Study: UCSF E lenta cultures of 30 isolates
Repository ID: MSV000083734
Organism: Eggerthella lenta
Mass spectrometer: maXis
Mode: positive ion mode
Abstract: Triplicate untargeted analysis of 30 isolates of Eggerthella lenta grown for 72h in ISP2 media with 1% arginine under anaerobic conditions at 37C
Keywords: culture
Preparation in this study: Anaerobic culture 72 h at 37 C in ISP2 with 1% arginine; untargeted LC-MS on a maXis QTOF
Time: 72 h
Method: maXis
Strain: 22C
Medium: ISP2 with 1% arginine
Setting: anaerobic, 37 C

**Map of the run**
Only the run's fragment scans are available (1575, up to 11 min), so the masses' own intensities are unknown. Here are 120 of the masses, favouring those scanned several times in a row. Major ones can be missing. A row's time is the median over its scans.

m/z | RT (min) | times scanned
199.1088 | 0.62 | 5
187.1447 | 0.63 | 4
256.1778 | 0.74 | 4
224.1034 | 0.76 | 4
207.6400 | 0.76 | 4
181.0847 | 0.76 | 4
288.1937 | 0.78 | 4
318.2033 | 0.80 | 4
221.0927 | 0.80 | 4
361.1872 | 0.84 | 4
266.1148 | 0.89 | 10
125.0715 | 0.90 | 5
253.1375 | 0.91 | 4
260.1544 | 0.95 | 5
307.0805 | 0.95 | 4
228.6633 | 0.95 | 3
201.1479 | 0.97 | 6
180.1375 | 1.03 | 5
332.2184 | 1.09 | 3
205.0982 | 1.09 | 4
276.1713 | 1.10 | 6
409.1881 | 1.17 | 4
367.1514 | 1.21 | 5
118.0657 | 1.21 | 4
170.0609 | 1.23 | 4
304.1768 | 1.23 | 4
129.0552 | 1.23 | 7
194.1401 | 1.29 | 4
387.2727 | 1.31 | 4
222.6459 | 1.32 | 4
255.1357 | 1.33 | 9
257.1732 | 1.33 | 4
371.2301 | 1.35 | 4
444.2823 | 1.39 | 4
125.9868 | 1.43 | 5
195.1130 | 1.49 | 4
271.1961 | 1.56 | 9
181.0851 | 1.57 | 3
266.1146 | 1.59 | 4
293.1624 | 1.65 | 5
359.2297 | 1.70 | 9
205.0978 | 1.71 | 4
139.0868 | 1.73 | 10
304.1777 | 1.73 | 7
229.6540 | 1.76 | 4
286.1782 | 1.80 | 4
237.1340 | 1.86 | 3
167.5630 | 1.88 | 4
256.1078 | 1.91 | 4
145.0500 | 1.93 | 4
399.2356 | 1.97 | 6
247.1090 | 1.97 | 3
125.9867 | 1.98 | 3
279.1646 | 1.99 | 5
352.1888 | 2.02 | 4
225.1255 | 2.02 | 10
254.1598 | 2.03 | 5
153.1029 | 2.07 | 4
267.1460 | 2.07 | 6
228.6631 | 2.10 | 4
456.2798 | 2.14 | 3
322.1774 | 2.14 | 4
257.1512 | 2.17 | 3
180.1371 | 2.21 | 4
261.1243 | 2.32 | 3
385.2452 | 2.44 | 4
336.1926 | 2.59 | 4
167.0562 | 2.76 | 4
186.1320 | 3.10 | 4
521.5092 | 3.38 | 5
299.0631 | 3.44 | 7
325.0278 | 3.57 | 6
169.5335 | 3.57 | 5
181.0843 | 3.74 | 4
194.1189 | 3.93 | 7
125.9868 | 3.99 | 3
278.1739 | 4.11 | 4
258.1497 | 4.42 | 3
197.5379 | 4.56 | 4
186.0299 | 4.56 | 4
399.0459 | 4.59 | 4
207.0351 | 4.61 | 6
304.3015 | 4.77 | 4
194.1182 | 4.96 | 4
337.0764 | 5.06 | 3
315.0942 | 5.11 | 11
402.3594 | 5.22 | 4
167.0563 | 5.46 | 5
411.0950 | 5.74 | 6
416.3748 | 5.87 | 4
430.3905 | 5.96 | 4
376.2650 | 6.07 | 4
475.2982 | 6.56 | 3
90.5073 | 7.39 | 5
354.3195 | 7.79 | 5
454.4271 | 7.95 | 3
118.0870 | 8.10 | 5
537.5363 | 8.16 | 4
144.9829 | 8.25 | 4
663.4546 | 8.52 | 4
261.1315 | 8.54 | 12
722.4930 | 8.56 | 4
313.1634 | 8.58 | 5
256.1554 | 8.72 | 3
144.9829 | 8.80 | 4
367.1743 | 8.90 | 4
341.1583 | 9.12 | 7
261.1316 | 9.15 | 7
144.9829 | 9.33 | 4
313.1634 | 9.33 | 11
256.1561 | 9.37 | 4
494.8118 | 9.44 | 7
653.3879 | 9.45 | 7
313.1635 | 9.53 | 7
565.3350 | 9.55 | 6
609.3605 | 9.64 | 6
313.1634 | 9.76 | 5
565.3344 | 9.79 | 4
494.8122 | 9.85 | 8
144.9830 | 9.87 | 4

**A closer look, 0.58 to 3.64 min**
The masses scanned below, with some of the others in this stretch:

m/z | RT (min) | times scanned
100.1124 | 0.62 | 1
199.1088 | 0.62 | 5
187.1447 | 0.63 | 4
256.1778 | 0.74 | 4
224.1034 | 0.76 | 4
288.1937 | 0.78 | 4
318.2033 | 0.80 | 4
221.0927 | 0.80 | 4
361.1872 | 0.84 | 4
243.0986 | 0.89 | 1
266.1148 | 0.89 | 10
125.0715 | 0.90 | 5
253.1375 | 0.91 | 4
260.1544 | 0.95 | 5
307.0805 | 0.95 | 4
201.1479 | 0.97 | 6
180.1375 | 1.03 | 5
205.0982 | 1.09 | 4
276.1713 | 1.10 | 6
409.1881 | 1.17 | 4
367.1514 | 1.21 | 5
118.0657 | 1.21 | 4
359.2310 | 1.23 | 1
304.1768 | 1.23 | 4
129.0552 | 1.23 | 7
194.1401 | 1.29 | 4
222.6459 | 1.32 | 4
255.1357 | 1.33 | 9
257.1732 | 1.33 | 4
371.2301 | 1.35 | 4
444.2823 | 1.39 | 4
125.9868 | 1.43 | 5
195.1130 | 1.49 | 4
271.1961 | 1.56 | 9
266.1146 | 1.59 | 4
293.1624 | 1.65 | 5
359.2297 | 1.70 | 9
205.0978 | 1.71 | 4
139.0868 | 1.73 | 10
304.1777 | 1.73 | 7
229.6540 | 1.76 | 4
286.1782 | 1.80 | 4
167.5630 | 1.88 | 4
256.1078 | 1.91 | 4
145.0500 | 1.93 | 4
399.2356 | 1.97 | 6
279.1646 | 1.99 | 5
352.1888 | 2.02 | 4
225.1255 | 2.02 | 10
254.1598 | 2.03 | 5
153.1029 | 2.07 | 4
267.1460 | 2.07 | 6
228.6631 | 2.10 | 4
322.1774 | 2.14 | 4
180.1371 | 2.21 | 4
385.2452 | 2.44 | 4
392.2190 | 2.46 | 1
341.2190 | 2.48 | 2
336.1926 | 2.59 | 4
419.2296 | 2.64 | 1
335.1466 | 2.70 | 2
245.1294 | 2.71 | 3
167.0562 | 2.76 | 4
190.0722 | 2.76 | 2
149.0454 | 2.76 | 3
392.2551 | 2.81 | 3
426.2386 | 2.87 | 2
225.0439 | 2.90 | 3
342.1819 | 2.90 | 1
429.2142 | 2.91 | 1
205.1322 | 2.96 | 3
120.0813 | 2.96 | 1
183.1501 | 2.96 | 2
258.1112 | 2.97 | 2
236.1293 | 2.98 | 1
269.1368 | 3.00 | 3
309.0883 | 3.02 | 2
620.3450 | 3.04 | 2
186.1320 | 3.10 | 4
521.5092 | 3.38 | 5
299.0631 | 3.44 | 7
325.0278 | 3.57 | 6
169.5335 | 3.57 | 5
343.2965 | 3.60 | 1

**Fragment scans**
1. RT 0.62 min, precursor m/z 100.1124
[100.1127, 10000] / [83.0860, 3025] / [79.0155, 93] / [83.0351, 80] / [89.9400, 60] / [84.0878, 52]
Composition C6H14N+; not identified further.
Peaks:
m/z 83.0860 C6H11+ (NH3 lost)
m/z 100.1127 precursor

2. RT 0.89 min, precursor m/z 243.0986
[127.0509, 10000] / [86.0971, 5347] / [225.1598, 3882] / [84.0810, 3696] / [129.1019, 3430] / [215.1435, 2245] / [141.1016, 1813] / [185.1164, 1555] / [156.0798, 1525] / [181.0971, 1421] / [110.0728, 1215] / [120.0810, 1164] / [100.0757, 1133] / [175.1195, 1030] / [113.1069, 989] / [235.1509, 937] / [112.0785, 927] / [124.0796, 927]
Ion C10H15N2O5+, likely [M+H]+ of C10H14N2O5; structure open. Class: Pyrimidine nucleosides.
Ranked candidates for C10H14N2O5 [M+H]+:
Thymidine, Cc1cn(C2CC(O)C(CO)O2)c(=O)[nH]c1=O, p=0.12
other, p=0.88
Peaks:
m/z 84.0810 C5H10N+
m/z 86.0971 C5H12N+
m/z 100.0757 C5H10NO+
m/z 113.1069 C6H13N2+
m/z 120.0810 C8H10N+
m/z 127.0509 C5H7N2O2+
m/z 129.1019 C6H13N2O+
m/z 141.1016 C7H13N2O+
m/z 181.0971 C9H13N2O2+ (CH2O3 lost)

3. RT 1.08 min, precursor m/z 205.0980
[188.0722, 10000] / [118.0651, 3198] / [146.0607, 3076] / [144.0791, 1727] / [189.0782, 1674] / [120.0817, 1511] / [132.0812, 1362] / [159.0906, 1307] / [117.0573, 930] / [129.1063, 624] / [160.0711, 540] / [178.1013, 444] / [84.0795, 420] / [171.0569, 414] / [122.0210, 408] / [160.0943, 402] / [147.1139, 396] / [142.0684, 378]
Ion C11H13N2O2+, likely [M+H]+ of C11H12N2O2; structure open. Class: Carboxylic acids and derivatives.
Ranked candidates for C11H12N2O2 [M+H]+:
Tryptophan, NC(Cc1c[nH]c2ccccc12)C(=O)O, p=0.34
2-(1H-indol-3-ylmethylamino)acetic acid, O=C(O)CNCc1c[nH]c2ccccc12, p=0.04
other, p=0.62
Peaks:
m/z 118.0651 C8H8N+ (C3H5NO2 lost)
m/z 120.0817 C8H10N+ (C3H3NO2 lost)
m/z 132.0812 C9H10N+ (C2H3NO2 lost)
m/z 146.0607 C9H8NO+ (C2H5NO lost)
m/z 188.0722 C11H10NO2+ (NH3 lost)

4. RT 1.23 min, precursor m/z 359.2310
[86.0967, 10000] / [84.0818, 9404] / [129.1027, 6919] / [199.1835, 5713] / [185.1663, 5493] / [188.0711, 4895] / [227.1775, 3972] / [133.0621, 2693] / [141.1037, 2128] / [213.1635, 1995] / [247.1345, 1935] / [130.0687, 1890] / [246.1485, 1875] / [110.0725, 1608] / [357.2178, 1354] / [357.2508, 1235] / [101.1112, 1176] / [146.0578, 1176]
Ion C16H31N4O5+, likely [M+H]+ of C16H30N4O5; structure open. Class: Polypeptides.
Ranked candidates for C16H30N4O5 [M+H]+:
Ile-Leu-Asn, CCC(C)C(N)C(=O)NC(CC(C)C)C(=O)NC(CC(N)=O)C(=O)O, p=0.05
Leu-Ile-Asn, CCC(C)C(NC(=O)C(N)CC(C)C)C(=O)NC(CC(N)=O)C(=O)O, p=0.04
Leu-Leu-Asn, CC(C)CC(N)C(=O)NC(CC(C)C)C(=O)NC(CC(N)=O)C(=O)O, p=0.04
Ile-Ile-Asn, CCC(C)C(N)C(=O)NC(C(=O)NC(CC(N)=O)C(=O)O)C(C)CC, p=0.03
other, p=0.84
Peaks:
m/z 84.0818 C5H10N+
m/z 86.0967 C5H12N+
m/z 129.1027 C6H13N2O+
m/z 185.1663 C10H21N2O+
m/z 188.0711 C11H10NO2+
m/z 246.1485 C15H20NO2+

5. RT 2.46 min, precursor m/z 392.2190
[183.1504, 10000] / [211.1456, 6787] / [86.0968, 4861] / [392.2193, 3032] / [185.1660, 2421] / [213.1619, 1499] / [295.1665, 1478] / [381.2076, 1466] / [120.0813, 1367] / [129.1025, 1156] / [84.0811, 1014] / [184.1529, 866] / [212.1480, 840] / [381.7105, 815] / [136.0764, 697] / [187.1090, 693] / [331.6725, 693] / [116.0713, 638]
Ion C20H30N3O5+, likely [M+H]+ of C20H29N3O5; structure open.
Ranked candidates for C20H29N3O5 [M+H]+:
Pro-Ile-Tyr, CCC(C)C(NC(=O)C1CCCN1)C(=O)NC(Cc1ccc(O)cc1)C(=O)O, p=0.07
Pro-Leu-Tyr, CC(C)CC(NC(=O)C1CCCN1)C(=O)NC(Cc1ccc(O)cc1)C(=O)O, p=0.07
other, p=0.86
Peaks:
m/z 84.0811 C5H10N+
m/z 86.0968 C5H12N+
m/z 116.0713 C5H10NO2+
m/z 120.0813 C8H10N+
m/z 129.1025 C6H13N2O+
m/z 136.0764 C8H10NO+
m/z 183.1504 C10H19N2O+
m/z 185.1660 C10H21N2O+
m/z 187.1090 C8H15N2O3+
m/z 211.1456 C11H19N2O2+
m/z 295.1665 C15H23N2O4+ (C5H7NO lost)
m/z 392.2193 precursor

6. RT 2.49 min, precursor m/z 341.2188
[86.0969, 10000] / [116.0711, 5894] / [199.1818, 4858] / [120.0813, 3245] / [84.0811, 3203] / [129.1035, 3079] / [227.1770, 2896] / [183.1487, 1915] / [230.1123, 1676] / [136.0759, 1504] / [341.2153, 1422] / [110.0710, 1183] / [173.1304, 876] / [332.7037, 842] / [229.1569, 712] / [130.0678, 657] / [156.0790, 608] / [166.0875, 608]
Composition C16H29N4O4+; not identified further. This ion alone may not settle the call.
Peaks:
m/z 84.0811 C5H10N+
m/z 86.0969 C5H12N+
m/z 110.0710 C5H8N3+
m/z 116.0711 C5H10NO2+
m/z 120.0813 C8H10N+
m/z 136.0759 C8H10NO+
m/z 166.0875 C9H12NO2+
m/z 183.1487 C10H19N2O+
m/z 199.1818 C11H23N2O+
m/z 227.1770 C12H23N2O2+
m/z 341.2153 precursor

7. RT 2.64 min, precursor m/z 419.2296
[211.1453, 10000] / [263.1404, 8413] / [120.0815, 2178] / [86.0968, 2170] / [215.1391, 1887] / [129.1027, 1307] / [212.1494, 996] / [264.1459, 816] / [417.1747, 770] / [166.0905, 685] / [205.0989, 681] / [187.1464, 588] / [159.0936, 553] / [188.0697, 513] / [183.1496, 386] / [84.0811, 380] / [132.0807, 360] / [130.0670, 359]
Ion C21H31N4O5+, likely [M+H]+ of C21H30N4O5; structure open.
Peaks:
m/z 86.0968 C5H12N+
m/z 120.0815 C8H10N+
m/z 129.1027 C6H13N2O+
m/z 211.1453 C11H19N2O2+
m/z 215.1391 C10H19N2O3+
m/z 263.1404 C14H19N2O3+

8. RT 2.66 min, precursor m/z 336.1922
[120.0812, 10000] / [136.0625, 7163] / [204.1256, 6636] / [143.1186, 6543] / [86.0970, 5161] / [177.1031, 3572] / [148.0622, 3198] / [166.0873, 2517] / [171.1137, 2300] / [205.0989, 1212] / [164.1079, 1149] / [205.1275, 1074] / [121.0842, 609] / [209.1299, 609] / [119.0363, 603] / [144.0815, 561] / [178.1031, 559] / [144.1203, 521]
Ion C17H26N3O4+, likely [M+H]+ of C17H25N3O4; structure open.
Ranked candidates for C17H25N3O4 [M+H]+:
Gly-Leu-Phe, CC(C)CC(NC(=O)CN)C(=O)NC(Cc1ccccc1)C(=O)O, p=0.09
Gly-Phe-Leu, CC(C)CC(NC(=O)C(Cc1ccccc1)NC(=O)CN)C(=O)O, p=0.04
other, p=0.87
Peaks:
m/z 86.0970 C5H12N+
m/z 120.0812 C8H10N+
m/z 136.0625 C7H8N2O+•
m/z 143.1186 C7H15N2O+
m/z 144.0815 C10H10N+
m/z 164.1079 C10H14NO+
m/z 166.0873 C9H12NO2+
m/z 171.1137 C8H15N2O2+
m/z 177.1031 C10H13N2O+
m/z 204.1256 C12H16N2O+•
m/z 209.1299 C11H17N2O2+

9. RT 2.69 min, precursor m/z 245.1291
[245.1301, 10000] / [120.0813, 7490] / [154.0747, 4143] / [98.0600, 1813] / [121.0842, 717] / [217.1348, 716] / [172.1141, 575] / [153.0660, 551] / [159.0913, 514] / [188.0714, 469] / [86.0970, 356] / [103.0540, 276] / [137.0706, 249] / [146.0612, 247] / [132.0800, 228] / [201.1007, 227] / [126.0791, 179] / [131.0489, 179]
Composition C14H17N2O2+; not identified further. Class: Carboxylic acids and derivatives.
Peaks:
m/z 86.0970 C5H12N+
m/z 98.0600 C5H8NO+
m/z 120.0813 C8H10N+
m/z 153.0660 C7H9N2O2+ (C7H8 lost)
m/z 154.0747 C7H10N2O2+•
m/z 159.0913 C10H11N2+ (C4H6O2 lost)
m/z 188.0714 C11H10NO2+ (C3H7N lost)
m/z 217.1348 C13H17N2O+ (CO lost)
m/z 245.1301 precursor

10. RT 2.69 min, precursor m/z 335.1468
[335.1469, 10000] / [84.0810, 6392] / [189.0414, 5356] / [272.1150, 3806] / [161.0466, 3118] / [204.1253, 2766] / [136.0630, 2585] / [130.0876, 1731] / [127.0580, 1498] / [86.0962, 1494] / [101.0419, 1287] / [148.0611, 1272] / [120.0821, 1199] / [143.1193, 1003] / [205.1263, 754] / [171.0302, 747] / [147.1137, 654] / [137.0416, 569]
[M+H]+ of C14H26N2O3S2; best candidate, uncertain: Lipoyllysine, NC(CCCCNC(=O)CCCCC1CCSS1)C(=O)O. Class: Dithiolanes.
Ranked candidates for C14H26N2O3S2 [M+H]+:
Lipoyllysine, NC(CCCCNC(=O)CCCCC1CCSS1)C(=O)O, p=0.57
other, p=0.43
Peaks:
m/z 84.0810 C5H10N+
m/z 86.0962 C5H12N+
m/z 101.0419 C5H9S+
m/z 127.0580 C7H11S+
m/z 136.0630 C7H8N2O+•
m/z 137.0416 C8H9S+
m/z 147.1137 C6H15N2O2+
m/z 161.0466 C7H13S2+
m/z 171.0302 C8H11S2+
m/z 189.0414 C8H13OS2+
m/z 204.1253 C12H16N2O+•
m/z 272.1150 C13H22NOS2+ (CH5NO2 lost)
m/z 335.1469 precursor

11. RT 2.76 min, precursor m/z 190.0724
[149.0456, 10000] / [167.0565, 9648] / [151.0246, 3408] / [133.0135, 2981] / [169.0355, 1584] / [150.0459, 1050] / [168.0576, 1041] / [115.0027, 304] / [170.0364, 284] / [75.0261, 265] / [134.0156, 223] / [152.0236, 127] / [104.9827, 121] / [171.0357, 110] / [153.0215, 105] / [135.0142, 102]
Likely siloxane background ion.

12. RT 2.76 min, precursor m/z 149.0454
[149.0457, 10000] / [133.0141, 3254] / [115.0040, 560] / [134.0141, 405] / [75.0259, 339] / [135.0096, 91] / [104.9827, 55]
Best ion formula, uncertain: C5H9O5+. A better scan would help confirm this.
Peaks:
m/z 133.0141 C4H5O5+ (CH4 lost)
m/z 149.0457 precursor

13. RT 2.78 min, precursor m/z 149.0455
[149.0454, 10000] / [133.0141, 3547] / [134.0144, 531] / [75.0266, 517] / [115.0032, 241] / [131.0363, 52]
Best ion formula, uncertain: C5H9O5+. A better scan would help confirm this.
Peaks:
m/z 115.0032 C4H3O4+
m/z 133.0141 C4H5O5+ (CH4 lost)
m/z 149.0454 precursor

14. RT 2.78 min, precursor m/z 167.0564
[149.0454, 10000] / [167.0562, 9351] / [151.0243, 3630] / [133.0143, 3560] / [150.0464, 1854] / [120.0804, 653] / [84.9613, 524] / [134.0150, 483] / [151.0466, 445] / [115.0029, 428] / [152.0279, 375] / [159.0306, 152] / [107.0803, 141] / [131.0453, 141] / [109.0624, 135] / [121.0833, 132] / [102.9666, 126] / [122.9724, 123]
Best ion formula, uncertain: C6H15OS2+. This ion alone may not settle the call.
Peaks:
m/z 133.0143 C5H9S2+
m/z 149.0454 C6H13S2+ (H2O lost)
m/z 151.0243 C5H11OS2+ (CH4 lost)
m/z 167.0562 precursor

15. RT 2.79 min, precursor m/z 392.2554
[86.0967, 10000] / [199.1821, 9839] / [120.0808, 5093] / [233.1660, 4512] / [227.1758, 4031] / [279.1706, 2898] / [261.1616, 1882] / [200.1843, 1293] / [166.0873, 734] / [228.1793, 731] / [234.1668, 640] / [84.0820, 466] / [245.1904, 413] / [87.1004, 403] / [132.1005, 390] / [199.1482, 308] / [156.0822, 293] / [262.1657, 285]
Ion C21H34N3O4+, likely [M+H]+ of C21H33N3O4; structure open. Class: Polypeptides.
Ranked candidates for C21H33N3O4 [M+H]+:
Leu-Leu-Phe, CC(C)CC(N)C(=O)NC(CC(C)C)C(=O)NC(Cc1ccccc1)C(=O)O, p=0.14
Ile-Leu-Phe, CCC(C)C(N)C(=O)NC(CC(C)C)C(=O)NC(Cc1ccccc1)C(=O)O, p=0.05
Ile-Ile-Phe, CCC(C)C(N)C(=O)NC(C(=O)NC(Cc1ccccc1)C(=O)O)C(C)CC, p=0.04
Leu-Ile-Phe, CCC(C)C(NC(=O)C(N)CC(C)C)C(=O)NC(Cc1ccccc1)C(=O)O, p=0.03
other, p=0.74
Peaks:
m/z 86.0967 C5H12N+
m/z 120.0808 C8H10N+
m/z 166.0873 C9H12NO2+
m/z 199.1821 C11H23N2O+
m/z 227.1758 C12H23N2O2+
m/z 233.1660 C14H21N2O+
m/z 245.1904 C17H25O+
m/z 261.1616 C15H21N2O2+
m/z 279.1706 C15H23N2O3+

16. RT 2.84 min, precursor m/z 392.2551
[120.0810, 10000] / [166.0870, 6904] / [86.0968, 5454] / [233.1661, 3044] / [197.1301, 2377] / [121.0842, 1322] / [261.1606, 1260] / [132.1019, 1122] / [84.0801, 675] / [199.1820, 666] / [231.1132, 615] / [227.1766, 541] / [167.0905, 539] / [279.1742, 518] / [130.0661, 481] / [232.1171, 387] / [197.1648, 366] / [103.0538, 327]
[M+H]+ of C21H33N3O4; a weak lead is Phe-Leu-Ile, CCC(C)C(NC(=O)C(CC(C)C)NC(=O)C(N)Cc1ccccc1)C(=O)O or something close to it.
Peaks:
m/z 84.0801 C5H10N+
m/z 86.0968 C5H12N+
m/z 120.0810 C8H10N+
m/z 130.0661 C9H8N+
m/z 132.1019 C6H14NO2+
m/z 166.0870 C9H12NO2+
m/z 199.1820 C11H23N2O+
m/z 227.1766 C12H23N2O2+
m/z 231.1132 C13H15N2O2+
m/z 233.1661 C14H21N2O+
m/z 261.1606 C15H21N2O2+
m/z 279.1742 C20H23O+

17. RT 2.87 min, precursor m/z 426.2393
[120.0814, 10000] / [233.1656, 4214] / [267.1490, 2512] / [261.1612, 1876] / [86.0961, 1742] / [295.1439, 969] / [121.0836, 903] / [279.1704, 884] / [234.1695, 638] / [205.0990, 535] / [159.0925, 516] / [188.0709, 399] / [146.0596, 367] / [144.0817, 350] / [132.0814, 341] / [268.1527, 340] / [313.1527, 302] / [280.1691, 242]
Ion C24H32N3O4+, likely [M+H]+ of C24H31N3O4; structure open. Class: Polypeptides.
Ranked candidates for C24H31N3O4 [M+H]+:
Phe-Leu-Phe, CC(C)CC(NC(=O)C(N)Cc1ccccc1)C(=O)NC(Cc1ccccc1)C(=O)O, p=0.25
Leu-Phe-Phe, CC(C)CC(N)C(=O)NC(Cc1ccccc1)C(=O)NC(Cc1ccccc1)C(=O)O, p=0.14
Phe-Phe-Leu, CC(C)CC(NC(=O)C(Cc1ccccc1)NC(=O)C(N)Cc1ccccc1)C(=O)O, p=0.04
Phe-Ile-Phe, CCC(C)C(NC(=O)C(N)Cc1ccccc1)C(=O)NC(Cc1ccccc1)C(=O)O, p=0.03
other, p=0.54
Peaks:
m/z 86.0961 C5H12N+
m/z 120.0814 C8H10N+
m/z 159.0925 C10H11N2+
m/z 233.1656 C14H21N2O+
m/z 261.1612 C15H21N2O2+
m/z 267.1490 C17H19N2O+
m/z 279.1704 C15H23N2O3+
m/z 295.1439 C18H19N2O2+

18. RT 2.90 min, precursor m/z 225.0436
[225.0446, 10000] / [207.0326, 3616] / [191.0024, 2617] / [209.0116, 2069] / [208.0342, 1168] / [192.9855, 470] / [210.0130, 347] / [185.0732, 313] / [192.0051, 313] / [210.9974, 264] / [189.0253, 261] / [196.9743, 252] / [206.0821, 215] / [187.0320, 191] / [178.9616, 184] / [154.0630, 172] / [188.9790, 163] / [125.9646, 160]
Best ion formula, uncertain: C16H5N2+. Possibly formed in the source.

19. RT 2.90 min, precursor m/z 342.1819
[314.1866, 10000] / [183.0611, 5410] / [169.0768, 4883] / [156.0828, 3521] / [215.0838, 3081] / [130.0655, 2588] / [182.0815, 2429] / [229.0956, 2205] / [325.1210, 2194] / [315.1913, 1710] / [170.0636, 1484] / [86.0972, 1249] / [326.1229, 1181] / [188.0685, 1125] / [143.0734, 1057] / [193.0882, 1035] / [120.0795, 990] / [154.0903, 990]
Ion C19H24N3O3+, likely [M+H]+ of C19H23N3O3; structure open. A better scan would help confirm this.
Peaks:
m/z 86.0972 C5H12N+
m/z 130.0655 C9H8N+
m/z 143.0734 C10H9N+•
m/z 169.0768 C11H9N2+
m/z 182.0815 C9H12NO3+
m/z 193.0882 C14H11N+•
m/z 314.1866 C18H24N3O2+ (CO lost)

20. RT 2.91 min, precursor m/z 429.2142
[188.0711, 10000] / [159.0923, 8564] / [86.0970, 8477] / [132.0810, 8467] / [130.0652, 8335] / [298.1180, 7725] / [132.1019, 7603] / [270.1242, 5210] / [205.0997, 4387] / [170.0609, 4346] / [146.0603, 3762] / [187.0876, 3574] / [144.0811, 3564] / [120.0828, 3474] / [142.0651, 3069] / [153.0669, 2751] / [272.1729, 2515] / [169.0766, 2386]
Ion C22H29N4O5+, likely [M+H]+ of C22H28N4O5; structure open.
Peaks:
m/z 86.0970 C5H12N+
m/z 130.0652 C9H8N+
m/z 132.0810 C9H10N+
m/z 132.1019 C6H14NO2+
m/z 142.0651 C10H8N+
m/z 144.0811 C10H10N+
m/z 146.0603 C9H8NO+
m/z 153.0669 C7H9N2O2+
m/z 159.0923 C10H11N2+
m/z 169.0766 C11H9N2+
m/z 170.0609 C11H8NO+
m/z 187.0876 C11H11N2O+
m/z 188.0711 C11H10NO2+
m/z 270.1242 C15H16N3O2+
m/z 298.1180 C16H16N3O3+

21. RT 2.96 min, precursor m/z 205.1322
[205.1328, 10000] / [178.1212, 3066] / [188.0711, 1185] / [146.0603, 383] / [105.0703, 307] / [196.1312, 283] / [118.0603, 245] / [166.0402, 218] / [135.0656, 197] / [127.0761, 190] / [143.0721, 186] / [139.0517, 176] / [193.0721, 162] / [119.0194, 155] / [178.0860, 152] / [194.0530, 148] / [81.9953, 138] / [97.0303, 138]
Composition C10H18N2NaO+; not identified further. A better scan would help confirm this.
Peaks:
m/z 105.0703 C8H9+
m/z 178.1212 C9H17NNaO+ (HCN lost)
m/z 205.1328 precursor

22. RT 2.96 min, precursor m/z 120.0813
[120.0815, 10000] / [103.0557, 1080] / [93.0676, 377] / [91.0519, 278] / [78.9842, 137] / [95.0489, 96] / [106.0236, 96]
Composition C8H10N+; not identified further. A better scan would help confirm this.

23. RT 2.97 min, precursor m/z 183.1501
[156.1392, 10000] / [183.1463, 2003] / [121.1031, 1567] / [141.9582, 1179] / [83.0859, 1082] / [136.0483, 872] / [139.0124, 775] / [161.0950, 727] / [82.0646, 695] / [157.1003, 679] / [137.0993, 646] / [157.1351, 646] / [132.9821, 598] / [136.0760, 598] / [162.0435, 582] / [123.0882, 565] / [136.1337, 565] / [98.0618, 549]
Best ion formula, uncertain: C10H19N2O+.
Peaks:
m/z 82.0646 C5H8N+
m/z 83.0859 C6H11+
m/z 156.1392 C9H18NO+ (HCN lost)

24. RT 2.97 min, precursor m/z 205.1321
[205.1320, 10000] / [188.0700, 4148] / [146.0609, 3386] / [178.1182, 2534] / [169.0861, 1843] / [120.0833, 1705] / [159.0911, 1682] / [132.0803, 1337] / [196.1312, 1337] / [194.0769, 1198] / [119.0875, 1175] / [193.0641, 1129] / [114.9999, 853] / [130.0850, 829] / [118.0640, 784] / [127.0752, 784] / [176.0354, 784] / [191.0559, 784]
Best ion formula, uncertain: C10H18N2NaO+. A better scan would help confirm this. Much of the strong signal is not assigned to this ion.

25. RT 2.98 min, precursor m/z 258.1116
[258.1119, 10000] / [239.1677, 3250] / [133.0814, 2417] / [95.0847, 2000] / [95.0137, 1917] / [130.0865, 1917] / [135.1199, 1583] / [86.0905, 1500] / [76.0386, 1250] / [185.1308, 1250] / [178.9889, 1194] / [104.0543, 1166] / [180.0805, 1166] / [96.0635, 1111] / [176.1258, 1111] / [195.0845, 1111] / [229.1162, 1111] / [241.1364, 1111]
Composition C13H17NNaO3+; not identified further. This ion alone may not settle the call.

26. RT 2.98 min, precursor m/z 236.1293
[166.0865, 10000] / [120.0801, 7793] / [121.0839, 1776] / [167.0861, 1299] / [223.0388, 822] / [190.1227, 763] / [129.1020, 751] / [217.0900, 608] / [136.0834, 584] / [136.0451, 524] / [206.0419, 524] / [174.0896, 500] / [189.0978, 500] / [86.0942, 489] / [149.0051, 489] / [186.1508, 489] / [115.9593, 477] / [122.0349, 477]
[M+H]+ of C13H17NO3; a weak lead is Phe-C4:0, CCCC(=O)NC(Cc1ccccc1)C(=O)O or something close to it. Class: Carboxylic acids and derivatives.
Ranked candidates for C13H17NO3 [M+H]+:
Phe-C4:0, CCCC(=O)NC(Cc1ccccc1)C(=O)O, p=0.43
2-(2-methylpropanoylamino)-3-phenylpropanoic acid, CC(C)C(=O)NC(Cc1ccccc1)C(=O)O, p=0.06
other, p=0.51
Peaks:
m/z 120.0801 C8H10N+
m/z 166.0865 C9H12NO2+ (C4H6O lost)
m/z 190.1227 C12H16NO+ (CH2O2 lost)

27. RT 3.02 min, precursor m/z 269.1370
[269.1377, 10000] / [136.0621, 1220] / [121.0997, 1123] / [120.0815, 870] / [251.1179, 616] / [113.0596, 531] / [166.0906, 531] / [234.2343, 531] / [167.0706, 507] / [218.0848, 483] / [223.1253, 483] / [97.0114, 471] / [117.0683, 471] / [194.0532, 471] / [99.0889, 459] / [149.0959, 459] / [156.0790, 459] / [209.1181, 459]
Low-mass fragments fit 120.0815 C8H10N+. Often a marker: 120.0815 (phenylalanine immonium); isomers are possible. No formula scored well. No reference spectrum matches.

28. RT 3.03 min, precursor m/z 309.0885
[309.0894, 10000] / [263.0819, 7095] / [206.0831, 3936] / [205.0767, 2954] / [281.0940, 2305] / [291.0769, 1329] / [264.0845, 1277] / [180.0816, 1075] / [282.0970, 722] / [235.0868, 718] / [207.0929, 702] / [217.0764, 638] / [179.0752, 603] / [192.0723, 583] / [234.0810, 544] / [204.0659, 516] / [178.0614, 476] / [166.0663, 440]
[M+H]+ of C17H12N2O4; best candidate, uncertain: Flazin, O=C(O)c1cc2c([nH]c3ccccc32)c(-c2ccc(CO)o2)n1.
Ranked candidates for C17H12N2O4 [M+H]+:
Flazin, O=C(O)c1cc2c([nH]c3ccccc32)c(-c2ccc(CO)o2)n1, p=0.50
O=C1c2ncccc2-c2[nH]c(=O)c3cc(CO)c(CO)cc3c21, p=0.03
other, p=0.47
Peaks:
m/z 166.0663 C12H8N+
m/z 180.0816 C13H10N+
m/z 204.0659 C11H10NO3+
m/z 205.0767 C14H9N2+
m/z 206.0831 C14H10N2+•
m/z 207.0929 C14H11N2+
m/z 217.0764 C15H9N2+ (C2H4O4 lost)
m/z 235.0868 C15H11N2O+ (C2H2O3 lost)
m/z 263.0819 C16H11N2O2+ (CH2O2 lost)
m/z 281.0940 C16H13N2O3+ (CO lost)
m/z 291.0769 C17H11N2O3+ (H2O lost)
m/z 309.0894 precursor

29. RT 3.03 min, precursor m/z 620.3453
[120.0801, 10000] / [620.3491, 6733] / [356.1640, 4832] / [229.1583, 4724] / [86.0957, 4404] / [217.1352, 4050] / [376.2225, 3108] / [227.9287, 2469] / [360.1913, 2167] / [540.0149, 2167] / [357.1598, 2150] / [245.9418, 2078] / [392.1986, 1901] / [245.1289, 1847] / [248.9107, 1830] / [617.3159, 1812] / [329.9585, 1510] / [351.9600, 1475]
Low-mass fragments fit 86.0957 C5H12N+. Often a marker: 86.0957 (leucine or isoleucine immonium); isomers are possible. No formula scored well. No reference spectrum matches.

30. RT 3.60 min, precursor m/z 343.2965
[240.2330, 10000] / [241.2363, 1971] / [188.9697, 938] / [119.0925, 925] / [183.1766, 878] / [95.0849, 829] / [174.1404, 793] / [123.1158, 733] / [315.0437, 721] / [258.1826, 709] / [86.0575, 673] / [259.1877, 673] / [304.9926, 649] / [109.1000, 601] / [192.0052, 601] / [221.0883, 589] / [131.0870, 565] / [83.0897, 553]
Composition C19H39N2O3+; not identified further. Class: Carboxylic acids and derivatives.
Peaks:
m/z 95.0849 C7H11+
m/z 240.2330 C15H30NO+

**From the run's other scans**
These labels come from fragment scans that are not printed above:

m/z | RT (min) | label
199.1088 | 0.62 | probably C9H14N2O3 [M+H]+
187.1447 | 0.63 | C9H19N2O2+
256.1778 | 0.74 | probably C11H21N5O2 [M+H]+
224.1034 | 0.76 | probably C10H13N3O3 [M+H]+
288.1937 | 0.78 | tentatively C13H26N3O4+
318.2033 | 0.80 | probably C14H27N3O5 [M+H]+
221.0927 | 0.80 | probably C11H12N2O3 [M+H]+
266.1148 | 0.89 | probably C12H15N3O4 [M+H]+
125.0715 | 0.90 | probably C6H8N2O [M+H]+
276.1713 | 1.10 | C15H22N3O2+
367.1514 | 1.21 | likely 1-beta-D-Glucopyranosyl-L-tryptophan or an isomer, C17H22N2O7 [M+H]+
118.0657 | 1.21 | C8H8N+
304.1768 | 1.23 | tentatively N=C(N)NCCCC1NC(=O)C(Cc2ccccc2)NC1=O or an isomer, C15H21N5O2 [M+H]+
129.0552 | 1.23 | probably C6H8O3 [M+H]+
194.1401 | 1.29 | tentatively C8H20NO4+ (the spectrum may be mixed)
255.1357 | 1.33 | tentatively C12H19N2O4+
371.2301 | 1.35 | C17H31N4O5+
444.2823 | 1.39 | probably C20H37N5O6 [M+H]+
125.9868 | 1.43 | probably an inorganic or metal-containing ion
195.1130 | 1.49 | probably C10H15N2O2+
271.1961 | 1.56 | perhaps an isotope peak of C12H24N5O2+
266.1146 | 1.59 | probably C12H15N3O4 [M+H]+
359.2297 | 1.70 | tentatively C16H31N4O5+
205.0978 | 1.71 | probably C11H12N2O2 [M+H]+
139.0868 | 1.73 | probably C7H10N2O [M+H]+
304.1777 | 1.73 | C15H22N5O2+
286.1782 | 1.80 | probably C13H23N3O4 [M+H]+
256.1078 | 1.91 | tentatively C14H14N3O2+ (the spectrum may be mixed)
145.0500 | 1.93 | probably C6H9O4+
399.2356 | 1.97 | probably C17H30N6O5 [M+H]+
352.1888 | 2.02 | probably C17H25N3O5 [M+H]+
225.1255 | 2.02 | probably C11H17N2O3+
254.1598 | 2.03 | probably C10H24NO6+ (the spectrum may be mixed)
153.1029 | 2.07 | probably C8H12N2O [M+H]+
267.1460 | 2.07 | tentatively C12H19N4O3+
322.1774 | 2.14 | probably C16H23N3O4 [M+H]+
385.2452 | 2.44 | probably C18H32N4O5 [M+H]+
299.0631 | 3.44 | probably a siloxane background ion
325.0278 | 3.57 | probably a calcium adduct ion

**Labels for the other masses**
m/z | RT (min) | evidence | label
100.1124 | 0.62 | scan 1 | C6H14N+
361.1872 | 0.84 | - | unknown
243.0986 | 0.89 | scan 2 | probably C10H14N2O5 [M+H]+
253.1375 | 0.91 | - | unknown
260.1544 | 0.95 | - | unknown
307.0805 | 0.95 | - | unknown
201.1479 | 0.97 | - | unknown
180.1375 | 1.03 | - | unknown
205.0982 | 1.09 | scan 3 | probably C11H12N2O2 [M+H]+
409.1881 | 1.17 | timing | probably [2M+H]+ of the molecule that gives 205.0982 (C11H12N2O2)
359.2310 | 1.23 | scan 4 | probably C16H30N4O5 [M+H]+
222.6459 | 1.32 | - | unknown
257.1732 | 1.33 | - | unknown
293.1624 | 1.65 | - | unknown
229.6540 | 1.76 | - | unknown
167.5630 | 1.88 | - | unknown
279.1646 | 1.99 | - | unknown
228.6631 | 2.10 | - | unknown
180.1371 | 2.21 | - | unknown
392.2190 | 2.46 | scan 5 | probably C20H29N3O5 [M+H]+
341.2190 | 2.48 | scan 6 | probably C16H29N4O4+
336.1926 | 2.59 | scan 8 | probably C17H25N3O4 [M+H]+
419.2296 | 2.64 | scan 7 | probably C21H30N4O5 [M+H]+
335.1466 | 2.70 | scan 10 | tentatively Lipoyllysine, C14H26N2O3S2 [M+H]+
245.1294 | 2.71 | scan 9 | C14H17N2O2+
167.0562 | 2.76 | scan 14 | tentatively C6H15OS2+
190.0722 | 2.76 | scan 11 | probably a siloxane background ion
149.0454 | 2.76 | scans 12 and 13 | tentatively C5H9O5+
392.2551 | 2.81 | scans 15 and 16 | tentatively Phe-Leu-Ile or an isomer, C21H33N3O4 [M+H]+
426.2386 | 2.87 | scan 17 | probably C24H31N3O4 [M+H]+
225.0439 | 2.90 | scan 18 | tentatively C16H5N2+
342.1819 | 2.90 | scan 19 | probably C19H23N3O3 [M+H]+
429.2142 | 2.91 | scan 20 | probably C22H28N4O5 [M+H]+
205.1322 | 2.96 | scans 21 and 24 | probably C10H18N2NaO+
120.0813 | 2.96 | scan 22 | probably C8H10N+
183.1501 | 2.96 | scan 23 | tentatively C10H19N2O+
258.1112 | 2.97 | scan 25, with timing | probably [M+Na]+ of the molecule that gives 236.1293 (tentatively Phe-C4:0 or an isomer)
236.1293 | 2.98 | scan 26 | tentatively Phe-C4:0 or an isomer, C13H17NO3 [M+H]+
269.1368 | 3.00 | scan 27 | unknown
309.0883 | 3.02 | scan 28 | tentatively Flazin, C17H12N2O4 [M+H]+
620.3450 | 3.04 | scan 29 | unknown
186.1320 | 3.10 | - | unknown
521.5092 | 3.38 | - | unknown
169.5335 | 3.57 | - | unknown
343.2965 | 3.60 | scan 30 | C19H39N2O3+

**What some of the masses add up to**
- At 1.09 min, 2 masses probably come from one molecule, C11H12N2O2: 205.0982 [M+H]+ and 409.1881 [2M+H]+.
- At 2.98 min, 2 masses probably come from one molecule, tentatively Phe-C4:0 or an isomer (C13H17NO3): 236.1293 [M+H]+ and 258.1112 [M+Na]+.